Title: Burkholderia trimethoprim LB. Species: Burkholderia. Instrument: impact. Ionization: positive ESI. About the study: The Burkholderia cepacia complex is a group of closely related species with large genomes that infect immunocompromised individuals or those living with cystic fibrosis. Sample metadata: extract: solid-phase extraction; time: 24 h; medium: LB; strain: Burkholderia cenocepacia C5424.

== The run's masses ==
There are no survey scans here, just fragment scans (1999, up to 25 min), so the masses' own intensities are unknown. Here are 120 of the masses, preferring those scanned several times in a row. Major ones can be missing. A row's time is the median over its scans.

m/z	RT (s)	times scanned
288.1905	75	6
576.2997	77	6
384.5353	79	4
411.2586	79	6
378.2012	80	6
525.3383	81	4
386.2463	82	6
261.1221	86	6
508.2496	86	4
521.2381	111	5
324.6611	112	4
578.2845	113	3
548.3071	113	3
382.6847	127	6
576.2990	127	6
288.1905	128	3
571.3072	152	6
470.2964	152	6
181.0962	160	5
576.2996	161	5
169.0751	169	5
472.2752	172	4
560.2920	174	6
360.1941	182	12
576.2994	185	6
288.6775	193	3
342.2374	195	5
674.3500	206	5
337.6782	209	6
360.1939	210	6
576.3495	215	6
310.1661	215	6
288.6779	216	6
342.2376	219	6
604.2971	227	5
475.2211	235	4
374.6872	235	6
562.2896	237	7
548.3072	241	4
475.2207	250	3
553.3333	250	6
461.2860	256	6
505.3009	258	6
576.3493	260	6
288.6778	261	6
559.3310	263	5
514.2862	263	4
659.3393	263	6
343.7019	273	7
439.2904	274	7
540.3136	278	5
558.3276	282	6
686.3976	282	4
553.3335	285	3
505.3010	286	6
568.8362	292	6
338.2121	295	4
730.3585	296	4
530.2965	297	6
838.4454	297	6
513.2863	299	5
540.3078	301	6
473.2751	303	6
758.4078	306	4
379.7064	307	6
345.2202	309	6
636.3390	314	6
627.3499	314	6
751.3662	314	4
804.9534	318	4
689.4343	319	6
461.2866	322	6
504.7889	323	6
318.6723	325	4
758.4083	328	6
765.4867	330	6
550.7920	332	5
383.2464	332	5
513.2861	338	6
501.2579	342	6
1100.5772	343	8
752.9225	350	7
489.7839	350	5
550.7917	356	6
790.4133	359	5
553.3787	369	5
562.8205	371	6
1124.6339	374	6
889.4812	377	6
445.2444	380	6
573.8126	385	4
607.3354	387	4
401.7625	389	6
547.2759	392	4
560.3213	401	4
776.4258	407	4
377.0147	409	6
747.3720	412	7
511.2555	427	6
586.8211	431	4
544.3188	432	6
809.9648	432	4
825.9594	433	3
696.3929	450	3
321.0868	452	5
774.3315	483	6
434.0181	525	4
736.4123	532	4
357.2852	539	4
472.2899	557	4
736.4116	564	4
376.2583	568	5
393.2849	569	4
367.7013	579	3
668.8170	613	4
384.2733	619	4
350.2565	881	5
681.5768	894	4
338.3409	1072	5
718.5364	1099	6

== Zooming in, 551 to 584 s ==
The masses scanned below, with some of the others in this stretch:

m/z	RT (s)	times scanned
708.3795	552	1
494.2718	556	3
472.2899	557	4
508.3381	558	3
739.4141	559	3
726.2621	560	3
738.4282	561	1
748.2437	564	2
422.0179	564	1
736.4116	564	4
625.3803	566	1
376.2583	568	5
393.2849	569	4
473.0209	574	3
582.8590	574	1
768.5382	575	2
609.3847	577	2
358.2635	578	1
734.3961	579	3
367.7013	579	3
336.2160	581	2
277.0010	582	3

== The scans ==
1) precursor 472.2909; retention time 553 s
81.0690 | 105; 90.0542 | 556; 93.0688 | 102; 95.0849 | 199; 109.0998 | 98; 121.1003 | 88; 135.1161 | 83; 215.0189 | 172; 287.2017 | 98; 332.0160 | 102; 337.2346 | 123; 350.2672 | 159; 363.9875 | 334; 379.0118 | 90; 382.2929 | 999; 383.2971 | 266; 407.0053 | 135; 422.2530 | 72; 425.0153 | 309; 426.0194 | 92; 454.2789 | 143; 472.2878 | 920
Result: C24H42NO8+; most likely C24H41NO8 as [M+H]+. No structure assigned. Estimated probability 0.78. Likely class: Carboxylic acids and derivatives. This scan alone may not settle the call.
Peaks:
- m/z 81.0690 C6H9+
- m/z 90.0542 C3H8NO2+
- m/z 93.0688 C7H9+
- m/z 95.0849 C7H11+
- m/z 109.0998 C8H13+
- m/z 121.1003 C9H13+
- m/z 135.1161 C10H15+
- m/z 215.0189 C8H7O7+
- m/z 337.2346 C20H33O4+
- m/z 350.2672 C21H36NO3+
- m/z 382.2929 C22H40NO4+ loss of C2H2O4
- m/z 422.2530 C23H36NO6+
- m/z 454.2789 C24H40NO7+ loss of H2O
- m/z 472.2878 C24H42NO8+ (precursor)

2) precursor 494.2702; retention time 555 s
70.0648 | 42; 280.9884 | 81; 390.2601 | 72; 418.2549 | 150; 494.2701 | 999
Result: Appears at about the same time as scan 1, and together they fit one molecule, C24H41NO8, as [M+H]+ there and [M+Na]+ here. So this ion is probably C24H41NNaO8+.
Peaks:
- m/z 70.0648 C4H8N+
- m/z 494.2701 C24H41NNaO8+ (precursor)

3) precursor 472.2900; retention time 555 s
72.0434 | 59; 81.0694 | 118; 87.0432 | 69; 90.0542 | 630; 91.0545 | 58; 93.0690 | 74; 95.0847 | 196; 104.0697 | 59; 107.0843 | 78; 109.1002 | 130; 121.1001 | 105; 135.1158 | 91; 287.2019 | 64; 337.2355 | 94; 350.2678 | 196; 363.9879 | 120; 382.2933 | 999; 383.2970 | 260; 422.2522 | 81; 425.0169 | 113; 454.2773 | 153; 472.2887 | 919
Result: C24H42NO8+; most likely C24H41NO8 as [M+H]+. No structure assigned. Estimated probability 0.84.
Peaks:
- m/z 72.0434 C3H6NO+
- m/z 81.0694 C6H9+
- m/z 87.0432 C4H7O2+
- m/z 90.0542 C3H8NO2+
- m/z 91.0545 C7H7+
- m/z 93.0690 C7H9+
- m/z 95.0847 C7H11+
- m/z 104.0697 C4H10NO2+
- m/z 107.0843 C8H11+
- m/z 109.1002 C8H13+
- m/z 121.1001 C9H13+
- m/z 135.1158 C10H15+
- m/z 337.2355 C20H33O4+
- m/z 350.2678 C21H36NO3+
- m/z 382.2933 C22H40NO4+ loss of C2H2O4
- m/z 422.2522 C23H36NO6+
- m/z 454.2773 C24H40NO7+ loss of H2O
- m/z 472.2887 C24H42NO8+ (precursor)

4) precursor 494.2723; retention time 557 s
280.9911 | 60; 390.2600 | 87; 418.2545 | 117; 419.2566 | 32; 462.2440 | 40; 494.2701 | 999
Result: Elutes with scan 1, and together they fit one molecule, C24H41NO8, as [M+H]+ there and [M+Na]+ here. So this ion is probably C24H41NNaO8+.
Peaks:
- m/z 462.2440 C23H37NNaO7+ loss of CH4O
- m/z 494.2701 C24H41NNaO8+ (precursor)

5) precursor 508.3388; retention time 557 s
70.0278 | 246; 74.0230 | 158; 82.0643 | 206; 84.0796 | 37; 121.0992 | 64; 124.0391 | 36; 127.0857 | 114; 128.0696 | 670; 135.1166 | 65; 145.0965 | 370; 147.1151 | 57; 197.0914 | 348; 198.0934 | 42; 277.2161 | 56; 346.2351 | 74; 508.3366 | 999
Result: Fragments with one fitting formula: 135.1166 C10H15+, 124.0391 C6H6NO2+, 84.0796 C5H10N+, 82.0643 C5H8N+, 74.0230 C2H4NO2+, 70.0278 C3H4NO+.

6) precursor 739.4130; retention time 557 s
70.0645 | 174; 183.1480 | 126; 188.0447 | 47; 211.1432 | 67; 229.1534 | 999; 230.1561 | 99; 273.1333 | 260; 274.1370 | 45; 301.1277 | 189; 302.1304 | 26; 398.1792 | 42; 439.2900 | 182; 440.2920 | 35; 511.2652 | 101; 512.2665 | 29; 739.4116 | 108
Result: C37H55N8O8+; most likely C37H54N8O8 as [M+H]+. No structure assigned. Estimated probability 0.84. Likely class: Carboxylic acids and derivatives.
Peaks:
- m/z 70.0645 C4H8N+
- m/z 188.0447 C9H6N3O2+
- m/z 211.1432 C11H19N2O2+
- m/z 739.4116 C37H55N8O8+ (precursor)

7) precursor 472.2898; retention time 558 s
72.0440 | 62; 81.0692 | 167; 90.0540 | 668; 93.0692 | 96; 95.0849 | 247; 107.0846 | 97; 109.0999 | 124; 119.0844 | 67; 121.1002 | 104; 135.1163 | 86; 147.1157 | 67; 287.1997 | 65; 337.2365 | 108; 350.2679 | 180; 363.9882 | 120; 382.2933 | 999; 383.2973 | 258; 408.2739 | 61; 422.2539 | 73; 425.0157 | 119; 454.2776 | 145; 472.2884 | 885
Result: C24H42NO8+; most likely C24H41NO8 as [M+H]+. No structure assigned. Estimated probability 0.85. Likely class: Carboxylic acids and derivatives.
Peaks:
- m/z 72.0440 C3H6NO+
- m/z 81.0692 C6H9+
- m/z 90.0540 C3H8NO2+
- m/z 93.0692 C7H9+
- m/z 95.0849 C7H11+
- m/z 107.0846 C8H11+
- m/z 109.0999 C8H13+
- m/z 119.0844 C9H11+
- m/z 121.1002 C9H13+
- m/z 135.1163 C10H15+
- m/z 147.1157 C11H15+
- m/z 337.2365 C20H33O4+
- m/z 350.2679 C21H36NO3+
- m/z 382.2933 C22H40NO4+ loss of C2H2O4
- m/z 408.2739 C23H38NO5+ loss of CH2O2 + H2O
- m/z 422.2539 C23H36NO6+
- m/z 454.2776 C24H40NO7+ loss of H2O
- m/z 472.2884 C24H42NO8+ (precursor)

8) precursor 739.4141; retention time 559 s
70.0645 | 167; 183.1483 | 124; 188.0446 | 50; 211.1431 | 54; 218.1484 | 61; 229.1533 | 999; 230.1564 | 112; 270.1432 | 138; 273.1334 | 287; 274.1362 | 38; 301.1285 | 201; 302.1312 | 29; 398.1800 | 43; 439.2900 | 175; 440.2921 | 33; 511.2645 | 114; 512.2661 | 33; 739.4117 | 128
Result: C37H55N8O8+; most likely C37H54N8O8 as [M+H]+. No structure assigned. Estimated probability 0.83. Likely class: Carboxylic acids and derivatives.
Peaks:
- m/z 70.0645 C4H8N+
- m/z 188.0446 C9H6N3O2+
- m/z 211.1431 C11H19N2O2+
- m/z 218.1484 C9H20N3O3+
- m/z 739.4117 C37H55N8O8+ (precursor)

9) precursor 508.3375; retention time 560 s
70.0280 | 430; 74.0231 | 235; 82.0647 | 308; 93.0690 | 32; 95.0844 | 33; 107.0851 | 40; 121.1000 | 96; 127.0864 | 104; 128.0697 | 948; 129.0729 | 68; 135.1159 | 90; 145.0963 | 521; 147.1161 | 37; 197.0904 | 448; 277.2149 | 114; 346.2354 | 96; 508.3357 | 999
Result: Formula candidates: C27H46N3O6+, score 0.12. Fragments with one fitting formula: 135.1159 C10H15+, 127.0864 C6H11N2O+, 121.1000 C9H13+, 82.0647 C5H8N+, 74.0231 C2H4NO2+, 70.0280 C3H4NO+.

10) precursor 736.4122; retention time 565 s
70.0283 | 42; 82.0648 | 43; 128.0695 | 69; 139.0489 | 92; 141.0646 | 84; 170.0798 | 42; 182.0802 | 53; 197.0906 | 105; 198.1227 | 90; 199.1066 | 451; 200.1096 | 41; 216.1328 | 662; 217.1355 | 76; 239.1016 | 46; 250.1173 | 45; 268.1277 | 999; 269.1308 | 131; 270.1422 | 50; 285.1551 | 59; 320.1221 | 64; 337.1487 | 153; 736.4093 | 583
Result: Fragments with one fitting formula: 141.0646 C6H9N2O2+, 139.0489 C6H7N2O2+.

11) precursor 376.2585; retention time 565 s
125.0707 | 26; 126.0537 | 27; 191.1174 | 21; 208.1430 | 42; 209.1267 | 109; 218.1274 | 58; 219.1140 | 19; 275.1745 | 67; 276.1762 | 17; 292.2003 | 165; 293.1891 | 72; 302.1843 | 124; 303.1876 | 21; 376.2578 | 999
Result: [M+H]+ of C21H33N3O3, probably CC(C)(C)C(=O)Nc1cc(NC(=O)C(C)(C)C)cc(NC(=O)C(C)(C)C)c1. Estimated probability 0.71. Likely class: Benzene and substituted derivatives.
Possible structures for C21H33N3O3 [M+H]+ (probability):
- CC(C)(C)C(=O)Nc1cc(NC(=O)C(C)(C)C)cc(NC(=O)C(C)(C)C)c1 (71%)
- none of these (29%)
Peaks:
- m/z 125.0707 C6H9N2O+
- m/z 126.0537 C6H8NO2+
- m/z 191.1174 C11H15N2O+
- m/z 208.1430 C11H18N3O+
- m/z 209.1267 C11H17N2O2+
- m/z 218.1274 C12H16N3O+
- m/z 275.1745 C16H23N2O2+ from *c1cc(NC(=O)C(C)(C)C)cc(NC(=O)C(C)(C)C)c1
- m/z 292.2003 C16H26N3O2+ from *Nc1cc(NC(=O)C(C)(C)C)cc(NC(=O)C(C)(C)C)c1
- m/z 302.1843 C17H24N3O2+ loss of C4H10O
- m/z 376.2578 C21H34N3O3+ (precursor)

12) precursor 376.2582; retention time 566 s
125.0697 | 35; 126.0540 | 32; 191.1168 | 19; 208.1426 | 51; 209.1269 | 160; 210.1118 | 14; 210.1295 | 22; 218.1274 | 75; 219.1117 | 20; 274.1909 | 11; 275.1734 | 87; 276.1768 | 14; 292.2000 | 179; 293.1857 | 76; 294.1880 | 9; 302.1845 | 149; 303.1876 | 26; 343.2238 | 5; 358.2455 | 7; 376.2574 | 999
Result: [M+H]+ of C21H33N3O3, probably CC(C)(C)C(=O)Nc1cc(NC(=O)C(C)(C)C)cc(NC(=O)C(C)(C)C)c1. Estimated probability 0.71. Likely class: Benzene and substituted derivatives.
Possible structures for C21H33N3O3 [M+H]+ (probability):
- CC(C)(C)C(=O)Nc1cc(NC(=O)C(C)(C)C)cc(NC(=O)C(C)(C)C)c1 (71%)
- none of these (29%)
Peaks:
- m/z 125.0697 C6H9N2O+
- m/z 126.0540 C6H8NO2+
- m/z 191.1168 C11H15N2O+
- m/z 208.1426 C11H18N3O+
- m/z 209.1269 C11H17N2O2+
- m/z 210.1118 C11H16NO3+
- m/z 218.1274 C12H16N3O+
- m/z 219.1117 C12H15N2O2+
- m/z 275.1734 C16H23N2O2+ from *c1cc(NC(=O)C(C)(C)C)cc(NC(=O)C(C)(C)C)c1
- m/z 292.2000 C16H26N3O2+ from *Nc1cc(NC(=O)C(C)(C)C)cc(NC(=O)C(C)(C)C)c1
- m/z 293.1857 C16H25N2O3+ loss of C5H9N
- m/z 302.1845 C17H24N3O2+ loss of C4H10O
- m/z 376.2574 C21H34N3O3+ (precursor)

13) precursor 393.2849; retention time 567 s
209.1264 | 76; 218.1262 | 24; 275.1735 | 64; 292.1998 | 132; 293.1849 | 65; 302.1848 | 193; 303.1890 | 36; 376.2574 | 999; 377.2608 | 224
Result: Appears at about the same time as scan 11, and the two masses fit one molecule, C21H33N3O3, as [M+H]+ there and [M+NH4]+ here. Tentatively CC(C)(C)C(=O)Nc1cc(NC(=O)C(C)(C)C)cc(NC(=O)C(C)(C)C)c1 or a related isomer (C21H33N3O3, [M+NH4]+). Estimated probability 0.52. Likely class: Benzene and substituted derivatives.
Possible structures for C21H33N3O3 [M+NH4]+ (probability):
- CC(C)(C)C(=O)Nc1cc(NC(=O)C(C)(C)C)cc(NC(=O)C(C)(C)C)c1 (43%)
- N-[3,5-bis(2-methylbutanoylamino)phenyl]-2-methylbutanamide, CCC(C)C(=O)Nc1cc(NC(=O)C(C)CC)cc(NC(=O)C(C)CC)c1 (5%)
- none of these (52%)
Peaks:
- m/z 209.1264 C11H17N2O2+
- m/z 275.1735 C16H23N2O2+
- m/z 292.1998 C16H26N3O2+
- m/z 293.1849 C16H25N2O3+
- m/z 302.1848 C19H26O3+•
- m/z 376.2574 C21H34N3O3+ loss of NH3

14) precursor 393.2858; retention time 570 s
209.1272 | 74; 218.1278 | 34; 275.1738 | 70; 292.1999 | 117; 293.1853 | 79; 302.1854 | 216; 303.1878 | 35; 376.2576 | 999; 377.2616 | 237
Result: Comes out with scan 11, and together they fit one molecule, C21H33N3O3, as [M+H]+ there and [M+NH4]+ here. Tentatively CC(C)(C)C(=O)Nc1cc(NC(=O)C(C)(C)C)cc(NC(=O)C(C)(C)C)c1 or a related isomer (C21H33N3O3, [M+NH4]+). Estimated probability 0.52.
Possible structures for C21H33N3O3 [M+NH4]+ (probability):
- CC(C)(C)C(=O)Nc1cc(NC(=O)C(C)(C)C)cc(NC(=O)C(C)(C)C)c1 (43%)
- N-[3,5-bis(2-methylbutanoylamino)phenyl]-2-methylbutanamide, CCC(C)C(=O)Nc1cc(NC(=O)C(C)CC)cc(NC(=O)C(C)CC)c1 (5%)
- none of these (52%)
Peaks:
- m/z 209.1272 C11H17N2O2+
- m/z 275.1738 C16H23N2O2+
- m/z 292.1999 C16H26N3O2+
- m/z 293.1853 C16H25N2O3+
- m/z 302.1854 C19H26O3+•
- m/z 376.2576 C21H34N3O3+ loss of NH3

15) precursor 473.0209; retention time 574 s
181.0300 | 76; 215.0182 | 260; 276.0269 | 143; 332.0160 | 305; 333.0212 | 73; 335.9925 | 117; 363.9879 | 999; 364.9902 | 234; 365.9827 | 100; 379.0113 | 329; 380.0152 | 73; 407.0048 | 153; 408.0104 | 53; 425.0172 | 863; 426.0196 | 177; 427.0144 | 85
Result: Likely iron adduct ion: FeC14H20NO12Na+. Estimated probability 0.61.

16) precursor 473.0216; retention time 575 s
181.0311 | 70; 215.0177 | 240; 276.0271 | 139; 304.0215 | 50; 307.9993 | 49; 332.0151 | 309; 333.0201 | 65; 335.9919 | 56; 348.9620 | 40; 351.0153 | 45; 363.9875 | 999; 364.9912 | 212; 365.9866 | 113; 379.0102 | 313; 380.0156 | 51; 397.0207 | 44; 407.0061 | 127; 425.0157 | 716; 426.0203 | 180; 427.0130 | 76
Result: Likely iron adduct ion: FeC14H20NO12Na+. Estimated probability 0.61.

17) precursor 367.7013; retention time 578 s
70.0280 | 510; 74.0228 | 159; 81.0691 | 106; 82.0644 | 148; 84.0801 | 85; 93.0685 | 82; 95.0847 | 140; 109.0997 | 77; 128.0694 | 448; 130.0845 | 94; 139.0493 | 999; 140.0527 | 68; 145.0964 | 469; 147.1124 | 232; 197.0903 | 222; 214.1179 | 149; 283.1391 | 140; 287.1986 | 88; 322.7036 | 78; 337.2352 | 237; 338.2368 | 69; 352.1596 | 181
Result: Fragments with one fitting formula: 95.0847 C7H11+, 84.0801 C5H10N+, 82.0644 C5H8N+, 81.0691 C6H9+, 74.0228 C2H4NO2+, 70.0280 C3H4NO+.

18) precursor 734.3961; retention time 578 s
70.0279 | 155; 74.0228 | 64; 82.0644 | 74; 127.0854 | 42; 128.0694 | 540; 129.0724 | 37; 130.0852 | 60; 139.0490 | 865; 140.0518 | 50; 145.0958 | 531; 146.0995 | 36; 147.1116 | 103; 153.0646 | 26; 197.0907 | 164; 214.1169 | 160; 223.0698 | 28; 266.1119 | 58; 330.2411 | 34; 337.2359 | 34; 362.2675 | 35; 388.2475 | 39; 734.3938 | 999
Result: Fragments with one fitting formula: 145.0958 C6H13N2O2+, 139.0490 C6H7N2O2+, 82.0644 C5H8N+, 74.0228 C2H4NO2+, 70.0279 C3H4NO+.

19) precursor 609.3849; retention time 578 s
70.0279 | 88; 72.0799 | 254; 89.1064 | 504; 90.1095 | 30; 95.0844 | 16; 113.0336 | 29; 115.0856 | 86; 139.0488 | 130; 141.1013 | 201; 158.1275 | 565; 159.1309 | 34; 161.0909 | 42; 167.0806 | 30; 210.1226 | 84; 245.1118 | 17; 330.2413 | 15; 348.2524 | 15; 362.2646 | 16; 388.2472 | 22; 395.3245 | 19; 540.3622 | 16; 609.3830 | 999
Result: Fragments with one fitting formula: 139.0488 C6H7N2O2+, 115.0856 C5H11N2O+, 89.1064 C4H13N2+, 72.0799 C4H10N+, 70.0279 C3H4NO+.

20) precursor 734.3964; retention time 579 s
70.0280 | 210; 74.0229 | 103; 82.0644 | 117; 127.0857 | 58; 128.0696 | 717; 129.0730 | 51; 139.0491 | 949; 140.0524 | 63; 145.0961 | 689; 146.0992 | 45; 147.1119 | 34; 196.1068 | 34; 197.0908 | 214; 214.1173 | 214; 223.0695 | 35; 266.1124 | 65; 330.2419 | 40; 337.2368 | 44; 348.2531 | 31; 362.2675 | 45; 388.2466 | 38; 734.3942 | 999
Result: Fragments with one fitting formula: 82.0644 C5H8N+, 74.0229 C2H4NO2+, 70.0280 C3H4NO+.

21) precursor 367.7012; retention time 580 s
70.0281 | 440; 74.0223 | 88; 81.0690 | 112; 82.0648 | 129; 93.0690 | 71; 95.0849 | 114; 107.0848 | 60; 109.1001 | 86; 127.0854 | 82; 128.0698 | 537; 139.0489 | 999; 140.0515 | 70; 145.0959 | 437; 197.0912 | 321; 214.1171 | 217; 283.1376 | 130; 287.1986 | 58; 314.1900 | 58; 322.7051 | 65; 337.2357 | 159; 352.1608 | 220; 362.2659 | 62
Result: Fragments with one fitting formula: 145.0959 C6H13N2O2+, 139.0489 C6H7N2O2+, 109.1001 C8H13+, 107.0848 C8H11+, 95.0849 C7H11+, 93.0690 C7H9+, 82.0648 C5H8N+, 81.0690 C6H9+, 74.0223 C2H4NO2+, 70.0281 C3H4NO+.

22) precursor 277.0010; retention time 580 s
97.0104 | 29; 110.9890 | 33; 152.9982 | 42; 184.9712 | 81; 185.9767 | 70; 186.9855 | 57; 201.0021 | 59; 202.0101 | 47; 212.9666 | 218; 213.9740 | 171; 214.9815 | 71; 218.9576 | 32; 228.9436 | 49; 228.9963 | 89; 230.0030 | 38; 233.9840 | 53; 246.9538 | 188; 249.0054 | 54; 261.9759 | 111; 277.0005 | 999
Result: C10H13O3S3+; most likely C10H12O3S3 as [M+H]+. No structure assigned. Estimated probability 0.99. Likely class: Phenols.
Peaks:
- m/z 97.0104 C5H5S+
- m/z 110.9890 C5H3OS+
- m/z 184.9712 C7H5O2S2+ loss of C3H8OS
- m/z 201.0021 C8H9O2S2+ loss of C2H4OS
- m/z 202.0101 C8H10O2S2+•
- m/z 212.9666 C8H5O3S2+
- m/z 213.9740 C8H6O3S2+•
- m/z 214.9815 C8H7O3S2+ loss of C2H6S
- m/z 218.9576 C7H7O2S3+ loss of C3H6O
- m/z 228.9436 C8H5O2S3+
- m/z 228.9963 C9H9O3S2+ loss of CH4S
- m/z 233.9840 C8H10O2S3+•
- m/z 246.9538 C8H7O3S3+ loss of C2H6
- m/z 249.0054 C9H13O2S3+ loss of CO
- m/z 261.9759 C9H10O3S3+•
- m/z 277.0005 C10H13O3S3+ (precursor)

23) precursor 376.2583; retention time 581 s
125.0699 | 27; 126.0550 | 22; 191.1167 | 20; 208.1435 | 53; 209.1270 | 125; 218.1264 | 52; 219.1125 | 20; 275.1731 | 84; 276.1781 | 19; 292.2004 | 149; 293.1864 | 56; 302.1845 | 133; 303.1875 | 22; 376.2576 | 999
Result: [M+H]+ of C21H33N3O3, probably CC(C)(C)C(=O)Nc1cc(NC(=O)C(C)(C)C)cc(NC(=O)C(C)(C)C)c1. Estimated probability 0.71. Likely class: Benzene and substituted derivatives.
Possible structures for C21H33N3O3 [M+H]+ (probability):
- CC(C)(C)C(=O)Nc1cc(NC(=O)C(C)(C)C)cc(NC(=O)C(C)(C)C)c1 (71%)
- none of these (29%)
Peaks:
- m/z 125.0699 C6H9N2O+
- m/z 126.0550 C6H8NO2+
- m/z 191.1167 C11H15N2O+
- m/z 208.1435 C11H18N3O+
- m/z 209.1270 C11H17N2O2+
- m/z 218.1264 C12H16N3O+
- m/z 219.1125 C12H15N2O2+
- m/z 275.1731 C16H23N2O2+ from *c1cc(NC(=O)C(C)(C)C)cc(NC(=O)C(C)(C)C)c1
- m/z 292.2004 C16H26N3O2+ from *Nc1cc(NC(=O)C(C)(C)C)cc(NC(=O)C(C)(C)C)c1
- m/z 302.1845 C17H24N3O2+ loss of C4H10O
- m/z 376.2576 C21H34N3O3+ (precursor)

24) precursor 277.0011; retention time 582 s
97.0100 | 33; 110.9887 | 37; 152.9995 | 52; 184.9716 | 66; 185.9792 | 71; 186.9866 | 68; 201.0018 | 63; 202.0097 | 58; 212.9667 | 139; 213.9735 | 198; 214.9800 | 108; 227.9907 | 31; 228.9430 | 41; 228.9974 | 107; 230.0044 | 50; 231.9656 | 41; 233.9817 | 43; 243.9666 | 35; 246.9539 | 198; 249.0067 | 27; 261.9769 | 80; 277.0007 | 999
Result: C10H13O3S3+; most likely C10H12O3S3 as [M+H]+. No structure assigned. Estimated probability 0.98.
Peaks:
- m/z 97.0100 C5H5S+
- m/z 110.9887 C5H3OS+
- m/z 152.9995 C7H5O2S+
- m/z 184.9716 C7H5O2S2+ loss of C3H8OS
- m/z 185.9792 C7H6O2S2+•
- m/z 186.9866 C7H7O2S2+ loss of C3H6OS
- m/z 201.0018 C8H9O2S2+ loss of C2H4OS
- m/z 202.0097 C8H10O2S2+•
- m/z 212.9667 C8H5O3S2+
- m/z 213.9735 C8H6O3S2+•
- m/z 227.9907 C9H8O3S2+•
- m/z 228.9430 C8H5O2S3+
- m/z 228.9974 C9H9O3S2+ loss of CH4S
- m/z 230.0044 C9H10O3S2+•
- m/z 231.9656 C8H8O2S3+•
- m/z 233.9817 C8H10O2S3+•
- m/z 243.9666 C9H8O2S3+•
- m/z 246.9539 C8H7O3S3+ loss of C2H6
- m/z 249.0067 C9H13O2S3+ loss of CO
- m/z 261.9769 C9H10O3S3+•
- m/z 277.0007 C10H13O3S3+ (precursor)

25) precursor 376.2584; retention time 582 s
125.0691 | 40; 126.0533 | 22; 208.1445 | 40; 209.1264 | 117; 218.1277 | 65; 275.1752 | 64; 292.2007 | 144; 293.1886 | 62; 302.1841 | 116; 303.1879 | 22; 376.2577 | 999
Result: [M+H]+ of C21H33N3O3, probably CC(C)(C)C(=O)Nc1cc(NC(=O)C(C)(C)C)cc(NC(=O)C(C)(C)C)c1. Estimated probability 0.71. Likely class: Benzene and substituted derivatives.
Possible structures for C21H33N3O3 [M+H]+ (probability):
- CC(C)(C)C(=O)Nc1cc(NC(=O)C(C)(C)C)cc(NC(=O)C(C)(C)C)c1 (71%)
- none of these (29%)
Peaks:
- m/z 125.0691 C6H9N2O+
- m/z 126.0533 C6H8NO2+
- m/z 209.1264 C11H17N2O2+
- m/z 218.1277 C12H16N3O+
- m/z 275.1752 C16H23N2O2+ from *c1cc(NC(=O)C(C)(C)C)cc(NC(=O)C(C)(C)C)c1
- m/z 292.2007 C16H26N3O2+ from *Nc1cc(NC(=O)C(C)(C)C)cc(NC(=O)C(C)(C)C)c1
- m/z 302.1841 C17H24N3O2+ loss of C4H10O
- m/z 376.2577 C21H34N3O3+ (precursor)

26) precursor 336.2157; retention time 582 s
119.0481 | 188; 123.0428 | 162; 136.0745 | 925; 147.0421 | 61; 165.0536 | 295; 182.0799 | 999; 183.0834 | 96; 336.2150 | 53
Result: Neutral formula C19H29NO4 ([M+H]+); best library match C10:0 N-Acyl Tyrosine, SMILES CCCCCCCCCC(=O)NC(Cc1ccc(O)cc1)C(=O)O. (Carboxylic acids and derivatives).
Peaks:
- m/z 119.0481 C8H7O+
- m/z 123.0428 C7H7O2+
- m/z 136.0745 C8H10NO+ tyrosine immonium
- m/z 147.0421 C9H7O2+
- m/z 165.0536 C9H9O3+ from *C(Cc1ccc(O)cc1)C(=O)O
- m/z 182.0799 C9H12NO3+ from *NC(Cc1ccc(O)cc1)C(=O)O
- m/z 336.2150 C19H30NO4+ (precursor)

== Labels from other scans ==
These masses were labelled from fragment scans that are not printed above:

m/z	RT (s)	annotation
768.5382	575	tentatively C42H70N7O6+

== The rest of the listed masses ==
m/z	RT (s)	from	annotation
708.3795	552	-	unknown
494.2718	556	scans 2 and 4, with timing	probably [M+Na]+ of the molecule that gives 472.2899 (C24H41NO8)
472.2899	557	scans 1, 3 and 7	probably C24H41NO8 [M+H]+
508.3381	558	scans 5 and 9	unknown
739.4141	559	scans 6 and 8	probably C37H54N8O8 [M+H]+
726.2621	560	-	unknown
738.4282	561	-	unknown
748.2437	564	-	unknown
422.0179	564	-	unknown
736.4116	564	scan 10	unknown
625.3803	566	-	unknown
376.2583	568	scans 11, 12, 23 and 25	likely CC(C)(C)C(=O)Nc1cc(NC(=O)C(C)(C)C)cc(NC(=O)C(C)(C)C)c1, C21H33N3O3 [M+H]+, usually a lab contaminant
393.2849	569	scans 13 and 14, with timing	probably [M+NH4]+ of the molecule that gives 376.2583 (C21H33N3O3), usually a lab contaminant
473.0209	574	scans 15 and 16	probably an iron adduct ion
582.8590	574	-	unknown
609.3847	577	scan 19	unknown
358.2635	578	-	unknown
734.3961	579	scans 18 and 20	unknown
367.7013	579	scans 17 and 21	unknown
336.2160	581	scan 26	putatively C10:0 N-Acyl Tyrosine, C19H29NO4 [M+H]+
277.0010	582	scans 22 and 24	probably C10H12O3S3 [M+H]+

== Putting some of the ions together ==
- At 557 s, 2 masses probably come from one molecule, C24H41NO8: 472.2899 [M+H]+ and 494.2718 [M+Na]+.
- At 568 s, 2 masses probably come from one molecule, likely CC(C)(C)C(=O)Nc1cc(NC(=O)C(C)(C)C)cc(NC(=O)C(C)(C)C)c1 (C21H33N3O3), usually a lab contaminant: 376.2583 [M+H]+ and 393.2849 [M+NH4]+.